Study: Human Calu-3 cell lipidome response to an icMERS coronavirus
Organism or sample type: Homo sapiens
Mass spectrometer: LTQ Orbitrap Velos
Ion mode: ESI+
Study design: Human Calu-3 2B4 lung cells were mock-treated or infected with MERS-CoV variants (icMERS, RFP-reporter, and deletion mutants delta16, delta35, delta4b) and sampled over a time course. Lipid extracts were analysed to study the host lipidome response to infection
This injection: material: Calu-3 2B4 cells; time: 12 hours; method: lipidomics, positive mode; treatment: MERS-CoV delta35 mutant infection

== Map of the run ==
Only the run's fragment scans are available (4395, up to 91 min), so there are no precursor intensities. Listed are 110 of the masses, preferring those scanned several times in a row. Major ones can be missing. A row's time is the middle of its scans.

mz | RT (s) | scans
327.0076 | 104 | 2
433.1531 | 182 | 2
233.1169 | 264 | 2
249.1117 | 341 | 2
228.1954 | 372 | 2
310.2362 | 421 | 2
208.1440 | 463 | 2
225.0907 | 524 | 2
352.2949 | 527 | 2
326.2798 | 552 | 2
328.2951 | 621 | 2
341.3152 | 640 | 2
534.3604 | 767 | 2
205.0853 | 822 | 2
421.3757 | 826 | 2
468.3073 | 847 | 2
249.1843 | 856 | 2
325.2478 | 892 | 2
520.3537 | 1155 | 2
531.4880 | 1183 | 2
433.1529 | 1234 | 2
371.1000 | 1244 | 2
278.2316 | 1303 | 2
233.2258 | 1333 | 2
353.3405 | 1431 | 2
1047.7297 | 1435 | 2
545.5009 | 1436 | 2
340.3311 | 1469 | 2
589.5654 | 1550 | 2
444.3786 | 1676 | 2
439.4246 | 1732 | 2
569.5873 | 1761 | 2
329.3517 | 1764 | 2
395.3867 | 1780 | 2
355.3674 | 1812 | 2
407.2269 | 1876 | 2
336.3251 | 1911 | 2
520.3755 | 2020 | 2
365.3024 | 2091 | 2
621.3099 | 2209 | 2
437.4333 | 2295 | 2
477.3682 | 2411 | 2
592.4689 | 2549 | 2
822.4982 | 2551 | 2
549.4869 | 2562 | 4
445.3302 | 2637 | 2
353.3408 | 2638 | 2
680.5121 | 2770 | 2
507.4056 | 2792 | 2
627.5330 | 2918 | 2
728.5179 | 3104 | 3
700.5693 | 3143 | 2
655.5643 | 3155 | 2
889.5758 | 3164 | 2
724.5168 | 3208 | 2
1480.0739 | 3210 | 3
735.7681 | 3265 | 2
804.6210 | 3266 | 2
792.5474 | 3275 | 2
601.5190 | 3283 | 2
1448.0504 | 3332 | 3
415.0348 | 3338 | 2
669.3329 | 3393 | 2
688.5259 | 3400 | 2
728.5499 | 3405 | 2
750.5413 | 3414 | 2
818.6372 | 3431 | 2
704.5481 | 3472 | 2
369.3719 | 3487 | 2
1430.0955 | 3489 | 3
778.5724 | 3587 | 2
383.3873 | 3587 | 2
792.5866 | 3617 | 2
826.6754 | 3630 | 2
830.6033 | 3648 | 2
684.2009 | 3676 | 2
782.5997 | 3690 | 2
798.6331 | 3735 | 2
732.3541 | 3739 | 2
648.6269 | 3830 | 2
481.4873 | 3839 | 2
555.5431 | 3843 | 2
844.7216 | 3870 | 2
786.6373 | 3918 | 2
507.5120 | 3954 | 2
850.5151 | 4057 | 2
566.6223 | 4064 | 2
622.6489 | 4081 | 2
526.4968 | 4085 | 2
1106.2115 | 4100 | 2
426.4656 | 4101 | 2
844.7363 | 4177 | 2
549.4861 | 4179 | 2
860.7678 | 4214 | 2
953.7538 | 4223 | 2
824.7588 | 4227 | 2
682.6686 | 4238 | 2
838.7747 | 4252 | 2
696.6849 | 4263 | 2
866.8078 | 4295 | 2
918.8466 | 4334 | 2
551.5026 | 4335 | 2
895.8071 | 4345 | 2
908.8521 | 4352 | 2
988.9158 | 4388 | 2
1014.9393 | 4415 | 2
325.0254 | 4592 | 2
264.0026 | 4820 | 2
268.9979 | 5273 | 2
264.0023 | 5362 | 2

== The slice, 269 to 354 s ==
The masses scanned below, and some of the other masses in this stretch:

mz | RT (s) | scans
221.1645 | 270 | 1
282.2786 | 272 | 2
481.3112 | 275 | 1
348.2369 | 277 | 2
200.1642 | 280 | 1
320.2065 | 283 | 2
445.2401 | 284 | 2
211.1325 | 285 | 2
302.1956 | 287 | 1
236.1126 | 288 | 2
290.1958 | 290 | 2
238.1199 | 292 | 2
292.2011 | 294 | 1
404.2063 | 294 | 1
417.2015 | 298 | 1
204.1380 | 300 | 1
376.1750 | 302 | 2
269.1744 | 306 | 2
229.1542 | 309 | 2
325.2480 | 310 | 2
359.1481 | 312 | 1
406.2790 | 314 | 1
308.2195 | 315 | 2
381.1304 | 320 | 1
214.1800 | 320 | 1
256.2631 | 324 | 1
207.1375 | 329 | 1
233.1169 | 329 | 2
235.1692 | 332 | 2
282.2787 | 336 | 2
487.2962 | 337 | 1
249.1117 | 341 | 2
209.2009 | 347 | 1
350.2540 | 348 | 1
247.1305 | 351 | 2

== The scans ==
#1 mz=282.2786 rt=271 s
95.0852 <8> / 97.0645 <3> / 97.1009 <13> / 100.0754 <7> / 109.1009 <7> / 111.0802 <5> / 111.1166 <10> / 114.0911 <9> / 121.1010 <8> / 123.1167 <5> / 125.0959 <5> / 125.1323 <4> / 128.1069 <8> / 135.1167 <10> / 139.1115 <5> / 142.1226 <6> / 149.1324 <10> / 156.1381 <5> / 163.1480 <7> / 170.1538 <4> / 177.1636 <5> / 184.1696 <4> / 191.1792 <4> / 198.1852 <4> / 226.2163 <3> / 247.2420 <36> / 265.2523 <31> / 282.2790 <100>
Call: A weak lead: FA 18:1 amide, C18H35NO, [M+H]+.
Assigned peaks: 95.0852 C7H11+; 97.0645 C6H9O+; 97.1009 C7H13+; 100.0754 C5H10NO+; 109.1009 C8H13+; 111.0802 C7H11O+; 111.1166 C8H15+; 114.0911 C6H12NO+; 121.1010 C9H13+; 123.1167 C9H15+; 125.0959 C8H13O+; 125.1323 C9H17+; 128.1069 C7H14NO+; 135.1167 C10H15+; 139.1115 C9H15O+; 142.1226 C8H16NO+; 149.1324 C11H17+; 156.1381 C9H18NO+; 170.1538 C10H20NO+; 184.1696 C11H22NO+; 198.1852 C12H24NO+; 226.2163 C14H28NO+; 247.2420 C18H31+; 265.2523 C18H33O+; 282.2790 C18H36NO+ (precursor)

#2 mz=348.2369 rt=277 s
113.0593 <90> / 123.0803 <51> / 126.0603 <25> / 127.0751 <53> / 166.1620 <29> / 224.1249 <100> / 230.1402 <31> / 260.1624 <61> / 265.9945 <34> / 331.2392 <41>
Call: Ion formula probably C17H34NO6+.
Assigned peaks: 113.0593 C6H9O2+; 123.0803 C8H11O+; 127.0751 C7H11O2+
Structure candidates for C17H30O6 [M+NH4]+, most likely first: CC(C)OC(=O)C1CC1CCC(C)OC1OC(C)C(O)CC1O: 0.11; oscr#17, CC1OC(OCCCCCCCCC=CC(=O)O)C(O)CC1O: 0.03; other: 0.86

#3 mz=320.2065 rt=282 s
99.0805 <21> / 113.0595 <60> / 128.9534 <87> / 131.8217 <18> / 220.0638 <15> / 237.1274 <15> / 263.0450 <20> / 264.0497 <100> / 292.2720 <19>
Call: By mass alone: 113.0595 C6H9O2+, 99.0805 C6H11O+. No formula scored well. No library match.

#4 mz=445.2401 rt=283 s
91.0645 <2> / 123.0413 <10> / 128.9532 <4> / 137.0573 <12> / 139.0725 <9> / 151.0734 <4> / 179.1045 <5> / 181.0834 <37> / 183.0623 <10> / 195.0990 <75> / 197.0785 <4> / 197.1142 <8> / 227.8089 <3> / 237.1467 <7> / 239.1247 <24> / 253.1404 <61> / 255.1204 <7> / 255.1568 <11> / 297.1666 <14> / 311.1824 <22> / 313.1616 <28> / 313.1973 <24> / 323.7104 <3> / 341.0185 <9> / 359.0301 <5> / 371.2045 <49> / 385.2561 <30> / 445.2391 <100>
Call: Ion formula probably C20H38NaO9+.
Assigned peaks: 123.0413 C5H8NaO2+; 137.0573 C6H10NaO2+; 139.0725 C6H12NaO2+; 151.0734 C7H12NaO2+; 179.1045 C9H16NaO2+; 181.0834 C8H14NaO3+; 183.0623 C7H12NaO4+; 195.0990 C9H16NaO3+; 197.0785 C8H14NaO4+; 197.1142 C9H18NaO3+; 237.1467 C12H22NaO3+; 239.1247 C11H20NaO4+; 253.1404 C12H22NaO4+; 255.1204 C11H20NaO5+; 255.1568 C12H24NaO4+; 297.1666 C14H26NaO5+; 311.1824 C15H28NaO5+; 313.1616 C14H26NaO6+; 313.1973 C15H30NaO5+; 445.2391 C20H38NaO9+ (precursor)

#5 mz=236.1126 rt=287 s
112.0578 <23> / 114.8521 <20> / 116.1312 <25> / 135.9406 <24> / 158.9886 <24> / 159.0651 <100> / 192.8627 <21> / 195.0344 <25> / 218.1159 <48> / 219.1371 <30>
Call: Ion formula probably C9H18NO6+. This scan alone may not settle the call.

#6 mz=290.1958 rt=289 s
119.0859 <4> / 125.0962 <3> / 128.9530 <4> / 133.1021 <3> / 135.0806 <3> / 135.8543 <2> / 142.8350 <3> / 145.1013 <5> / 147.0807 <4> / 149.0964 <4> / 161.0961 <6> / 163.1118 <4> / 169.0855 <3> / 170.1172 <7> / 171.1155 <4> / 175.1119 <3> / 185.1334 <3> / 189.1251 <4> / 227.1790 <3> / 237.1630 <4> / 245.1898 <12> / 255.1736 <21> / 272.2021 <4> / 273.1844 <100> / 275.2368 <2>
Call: By mass alone: 170.1172 C9H16NO2+. No formula scored well. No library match.

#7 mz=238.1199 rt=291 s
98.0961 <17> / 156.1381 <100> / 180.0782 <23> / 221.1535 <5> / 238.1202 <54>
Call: By mass alone: 156.1381 C9H18NO+, 98.0961 C6H12N+. Formula candidates: C9H21NO4P+ 0.31. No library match.

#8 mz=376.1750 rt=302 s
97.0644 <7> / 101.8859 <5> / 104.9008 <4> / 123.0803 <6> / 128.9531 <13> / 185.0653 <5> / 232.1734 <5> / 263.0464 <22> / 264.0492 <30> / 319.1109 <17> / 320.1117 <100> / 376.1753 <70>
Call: Ion formula probably C20H26NO6+. This scan alone may not settle the call.
Assigned peaks: 97.0644 C6H9O+; 123.0803 C8H11O+; 264.0492 C12H10NO6+; 320.1117 C16H18NO6+; 376.1753 C20H26NO6+ (precursor)

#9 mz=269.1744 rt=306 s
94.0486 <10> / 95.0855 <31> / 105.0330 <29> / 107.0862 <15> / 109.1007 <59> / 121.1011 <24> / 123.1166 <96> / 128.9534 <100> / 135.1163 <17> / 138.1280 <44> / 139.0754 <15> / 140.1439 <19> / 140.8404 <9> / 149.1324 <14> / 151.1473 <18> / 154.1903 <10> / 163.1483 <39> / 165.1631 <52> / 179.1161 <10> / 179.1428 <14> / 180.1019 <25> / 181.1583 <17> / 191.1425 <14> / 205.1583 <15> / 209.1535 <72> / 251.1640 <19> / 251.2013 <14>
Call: Mass differences fit H2O to 251.1640, C2H4O2 to 209.1535, CH2O2 + H2O to 205.1583, C6H10O4 to 123.1166. By mass alone: 165.1631 C12H21+, 163.1483 C12H19+, 151.1473 C11H19+, 149.1324 C11H17+, 139.0754 C8H11O2+, 138.1280 C9H16N+, 135.1163 C10H15+, 123.1166 C9H15+, 121.1011 C9H13+, 109.1007 C8H13+, 95.0855 C7H11+. No formula scored well. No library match.

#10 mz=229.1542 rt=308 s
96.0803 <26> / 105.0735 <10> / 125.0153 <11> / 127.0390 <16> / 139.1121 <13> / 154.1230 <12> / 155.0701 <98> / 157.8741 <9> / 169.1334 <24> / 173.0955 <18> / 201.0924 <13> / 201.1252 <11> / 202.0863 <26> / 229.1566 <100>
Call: The ion is C11H21N2O3+. This scan alone may not settle the call.
Assigned peaks: 96.0803 C6H10N+; 127.0390 C6H7O3+; 139.1121 C9H15O+; 154.1230 C9H16NO+; 155.0701 C8H11O3+; 169.1334 C9H17N2O+; 229.1566 C11H21N2O3+ (precursor)

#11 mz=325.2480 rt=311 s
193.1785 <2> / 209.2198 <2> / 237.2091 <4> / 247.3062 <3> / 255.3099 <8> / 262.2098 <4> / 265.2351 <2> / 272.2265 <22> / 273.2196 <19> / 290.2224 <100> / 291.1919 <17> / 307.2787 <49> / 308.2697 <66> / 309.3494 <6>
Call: Ion formula probably C18H33N2O3+. This scan alone may not settle the call. Some main peaks are unassigned, so the spectrum may be mixed.

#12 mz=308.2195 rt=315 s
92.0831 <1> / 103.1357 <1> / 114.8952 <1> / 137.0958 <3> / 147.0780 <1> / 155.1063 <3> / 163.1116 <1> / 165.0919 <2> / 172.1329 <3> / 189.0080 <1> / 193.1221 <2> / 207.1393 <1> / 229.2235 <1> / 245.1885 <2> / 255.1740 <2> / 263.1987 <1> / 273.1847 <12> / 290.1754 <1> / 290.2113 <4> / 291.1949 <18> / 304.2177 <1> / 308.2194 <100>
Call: By mass alone: 172.1329 C9H18NO2+, 155.1063 C9H15O2+. No formula scored well. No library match.

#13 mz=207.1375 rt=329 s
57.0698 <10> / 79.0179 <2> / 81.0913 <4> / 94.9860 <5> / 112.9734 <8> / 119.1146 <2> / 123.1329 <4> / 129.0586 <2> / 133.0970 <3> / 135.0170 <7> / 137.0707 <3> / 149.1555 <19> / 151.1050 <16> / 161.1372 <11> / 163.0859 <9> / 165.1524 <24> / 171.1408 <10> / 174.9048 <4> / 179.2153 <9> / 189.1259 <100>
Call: Ion formula probably C13H19O2+.

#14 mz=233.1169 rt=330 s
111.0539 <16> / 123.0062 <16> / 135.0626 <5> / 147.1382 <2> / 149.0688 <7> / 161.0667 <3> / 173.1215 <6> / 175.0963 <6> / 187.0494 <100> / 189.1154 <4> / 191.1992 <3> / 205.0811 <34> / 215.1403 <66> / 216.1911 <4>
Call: The ion is C14H17O3+. This scan alone may not settle the call. Some main peaks are unassigned, so the spectrum may be mixed.

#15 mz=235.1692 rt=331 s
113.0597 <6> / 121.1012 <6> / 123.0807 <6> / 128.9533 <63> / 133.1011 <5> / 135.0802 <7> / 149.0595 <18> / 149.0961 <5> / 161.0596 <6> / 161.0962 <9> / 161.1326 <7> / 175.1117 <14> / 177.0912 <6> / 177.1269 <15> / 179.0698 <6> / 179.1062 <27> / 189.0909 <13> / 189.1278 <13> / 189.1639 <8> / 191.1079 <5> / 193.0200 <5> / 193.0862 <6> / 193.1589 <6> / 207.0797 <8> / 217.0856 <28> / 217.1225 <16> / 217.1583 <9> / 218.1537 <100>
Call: Mass differences fit C2H6O to 189.1278, C4H8 to 179.1062. By mass alone: 161.1326 C12H17+, 149.0961 C10H13O+, 135.0802 C9H11O+, 133.1011 C10H13+, 123.0807 C8H11O+, 121.1012 C9H13+, 113.0597 C6H9O2+. No formula scored well. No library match.

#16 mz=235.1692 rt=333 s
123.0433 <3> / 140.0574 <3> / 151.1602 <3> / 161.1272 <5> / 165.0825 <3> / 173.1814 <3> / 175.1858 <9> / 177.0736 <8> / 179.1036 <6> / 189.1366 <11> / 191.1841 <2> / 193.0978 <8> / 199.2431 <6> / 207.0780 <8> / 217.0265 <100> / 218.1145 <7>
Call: Ion formula probably C15H23O2+. This scan alone may not settle the call. Some main peaks are unassigned, so the spectrum may be mixed.

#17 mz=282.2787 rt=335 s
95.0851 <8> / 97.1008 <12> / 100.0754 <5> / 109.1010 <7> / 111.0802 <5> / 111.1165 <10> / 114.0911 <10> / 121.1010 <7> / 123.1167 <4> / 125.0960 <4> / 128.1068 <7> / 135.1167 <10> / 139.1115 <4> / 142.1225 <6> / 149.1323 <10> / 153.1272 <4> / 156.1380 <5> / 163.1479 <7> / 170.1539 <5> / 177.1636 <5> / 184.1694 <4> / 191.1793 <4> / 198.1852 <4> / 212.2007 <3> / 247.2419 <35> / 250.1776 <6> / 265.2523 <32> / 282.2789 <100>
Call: A weak lead: FA 18:1 amide, C18H35NO, [M+H]+.
Assigned peaks: 95.0851 C7H11+; 97.1008 C7H13+; 100.0754 C5H10NO+; 109.1010 C8H13+; 111.0802 C7H11O+; 111.1165 C8H15+; 114.0911 C6H12NO+; 121.1010 C9H13+; 123.1167 C9H15+; 125.0960 C8H13O+; 128.1068 C7H14NO+; 135.1167 C10H15+; 139.1115 C9H15O+; 142.1225 C8H16NO+; 149.1323 C11H17+; 153.1272 C10H17O+; 156.1380 C9H18NO+; 170.1539 C10H20NO+; 184.1694 C11H22NO+; 198.1852 C12H24NO+; 212.2007 C13H26NO+; 247.2419 C18H31+; 265.2523 C18H33O+; 282.2789 C18H36NO+ (precursor)

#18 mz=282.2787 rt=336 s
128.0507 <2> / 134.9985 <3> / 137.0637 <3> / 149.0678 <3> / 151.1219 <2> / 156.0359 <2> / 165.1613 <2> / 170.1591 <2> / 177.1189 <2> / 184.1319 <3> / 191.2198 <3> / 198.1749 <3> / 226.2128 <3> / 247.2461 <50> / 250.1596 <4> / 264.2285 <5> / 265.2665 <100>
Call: The ion is C18H36NO+. This scan alone may not settle the call. Some main peaks are unassigned, so the spectrum may be mixed.

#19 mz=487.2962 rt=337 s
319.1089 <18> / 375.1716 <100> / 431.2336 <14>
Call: Tentatively CC(C)(C)c1cc2c(c(C(C)(C)C)c1)OP(=O)(O)Oc1c(cc(C(C)(C)C)cc1C(C)(C)C)C2 (C29H43O4P, [M+H]+).
Assigned peaks: 319.1089 C17H20O4P+; 375.1716 C21H28O4P+; 431.2336 C25H36O4P+
Structure candidates for C29H43O4P [M+H]+, most likely first: CC(C)(C)c1cc2c(c(C(C)(C)C)c1)OP(=O)(O)Oc1c(cc(C(C)(C)C)cc1C(C)(C)C)C2: 0.53; CC(C)(C)c1ccc2c(C(C)(C)C)c1Cc1c(C(C)(C)C)ccc(c1C(C)(C)C)OP(=O)(O)O2: 0.04; COP1(=O)Oc2c(cc(C(C)(C)C)cc2C(C)(C)C)-c2cc(C(C)(C)C)cc(C(C)(C)C)c2O1: 0.04; CC(C)(C)c1cc2c(c(C(C)(C)C)c1)Cc1c(cc(C(C)(C)C)cc1C(C)(C)C)OP(=O)(O)O2: 0.04; other: 0.35

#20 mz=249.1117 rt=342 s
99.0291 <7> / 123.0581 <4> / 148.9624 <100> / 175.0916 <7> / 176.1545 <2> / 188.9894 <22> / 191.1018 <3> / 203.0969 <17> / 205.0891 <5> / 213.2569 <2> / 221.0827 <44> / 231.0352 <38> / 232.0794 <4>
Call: The ion is C14H17O4+. This scan alone may not settle the call. Some main peaks are unassigned, so the spectrum may be mixed.

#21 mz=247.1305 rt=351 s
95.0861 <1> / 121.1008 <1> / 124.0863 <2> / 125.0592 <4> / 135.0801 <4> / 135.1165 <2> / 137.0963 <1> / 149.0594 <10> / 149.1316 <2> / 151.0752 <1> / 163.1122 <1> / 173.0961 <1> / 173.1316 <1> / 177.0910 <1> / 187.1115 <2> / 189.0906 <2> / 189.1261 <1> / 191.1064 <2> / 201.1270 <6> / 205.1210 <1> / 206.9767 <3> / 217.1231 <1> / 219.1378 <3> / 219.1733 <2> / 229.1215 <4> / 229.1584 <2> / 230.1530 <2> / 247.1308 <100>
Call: Mass differences fit C2H2O to 205.1210, C2H2O3 to 173.1316. By mass alone: 173.1316 C13H17+, 163.1122 C11H15O+, 137.0963 C9H13O+, 135.1165 C10H15+, 135.0801 C9H11O+, 124.0863 C6H10N3+, 121.1008 C9H13+. No formula scored well. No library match.

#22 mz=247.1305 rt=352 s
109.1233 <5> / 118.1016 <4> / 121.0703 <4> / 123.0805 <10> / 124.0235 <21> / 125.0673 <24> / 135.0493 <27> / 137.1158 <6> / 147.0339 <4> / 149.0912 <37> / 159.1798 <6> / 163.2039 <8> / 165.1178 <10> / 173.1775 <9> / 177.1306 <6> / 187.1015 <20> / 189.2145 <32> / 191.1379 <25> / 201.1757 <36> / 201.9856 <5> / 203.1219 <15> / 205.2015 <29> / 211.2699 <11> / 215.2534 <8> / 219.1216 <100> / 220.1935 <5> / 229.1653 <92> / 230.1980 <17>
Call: By mass alone: 123.0805 C8H11O+. No formula scored well. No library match.

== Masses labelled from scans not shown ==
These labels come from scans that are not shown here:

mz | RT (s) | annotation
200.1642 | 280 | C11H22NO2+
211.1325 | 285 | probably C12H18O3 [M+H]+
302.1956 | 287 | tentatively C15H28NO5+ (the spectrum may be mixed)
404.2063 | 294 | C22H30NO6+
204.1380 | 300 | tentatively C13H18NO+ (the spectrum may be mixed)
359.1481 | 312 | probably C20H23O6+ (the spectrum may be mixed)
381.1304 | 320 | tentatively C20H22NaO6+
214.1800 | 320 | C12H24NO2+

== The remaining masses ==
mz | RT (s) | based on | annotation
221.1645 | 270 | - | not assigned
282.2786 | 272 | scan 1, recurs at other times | tentatively FA 18:1 amide, C18H35NO [M+H]+, usually a lab contaminant (perhaps background, or a peak's tail)
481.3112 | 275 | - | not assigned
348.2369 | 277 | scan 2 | tentatively C17H34NO6+
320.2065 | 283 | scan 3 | not assigned
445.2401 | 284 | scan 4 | tentatively C20H38NaO9+
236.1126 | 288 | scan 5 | tentatively C9H18NO6+
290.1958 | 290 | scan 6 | not assigned
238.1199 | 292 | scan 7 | not assigned
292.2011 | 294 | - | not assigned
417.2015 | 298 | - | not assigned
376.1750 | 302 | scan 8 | tentatively C20H26NO6+
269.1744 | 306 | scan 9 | not assigned
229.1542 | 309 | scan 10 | probably C11H21N2O3+
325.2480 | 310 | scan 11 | tentatively C18H33N2O3+ (the spectrum may be mixed)
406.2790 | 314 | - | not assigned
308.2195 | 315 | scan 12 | not assigned
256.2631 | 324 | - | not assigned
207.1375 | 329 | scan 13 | tentatively C13H19O2+
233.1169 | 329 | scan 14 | probably C14H17O3+ (the spectrum may be mixed)
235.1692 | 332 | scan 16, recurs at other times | tentatively C15H23O2+ (the spectrum may be mixed) (perhaps background, or a peak's tail)
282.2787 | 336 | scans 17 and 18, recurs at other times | tentatively FA 18:1 amide, C18H35NO [M+H]+, usually a lab contaminant (perhaps background, or a peak's tail)
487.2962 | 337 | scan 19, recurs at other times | tentatively CC(C)(C)c1cc2c(c(C(C)(C)C)c1)OP(=O)(O)Oc1c(cc(C(C)(C)C)cc1C(C)(C)C)C2, C29H43O4P [M+H]+, usually a lab contaminant (perhaps background, or a peak's tail)
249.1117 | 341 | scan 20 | probably C14H17O4+ (the spectrum may be mixed)
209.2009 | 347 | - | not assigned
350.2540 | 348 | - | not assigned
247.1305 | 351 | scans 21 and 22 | not assigned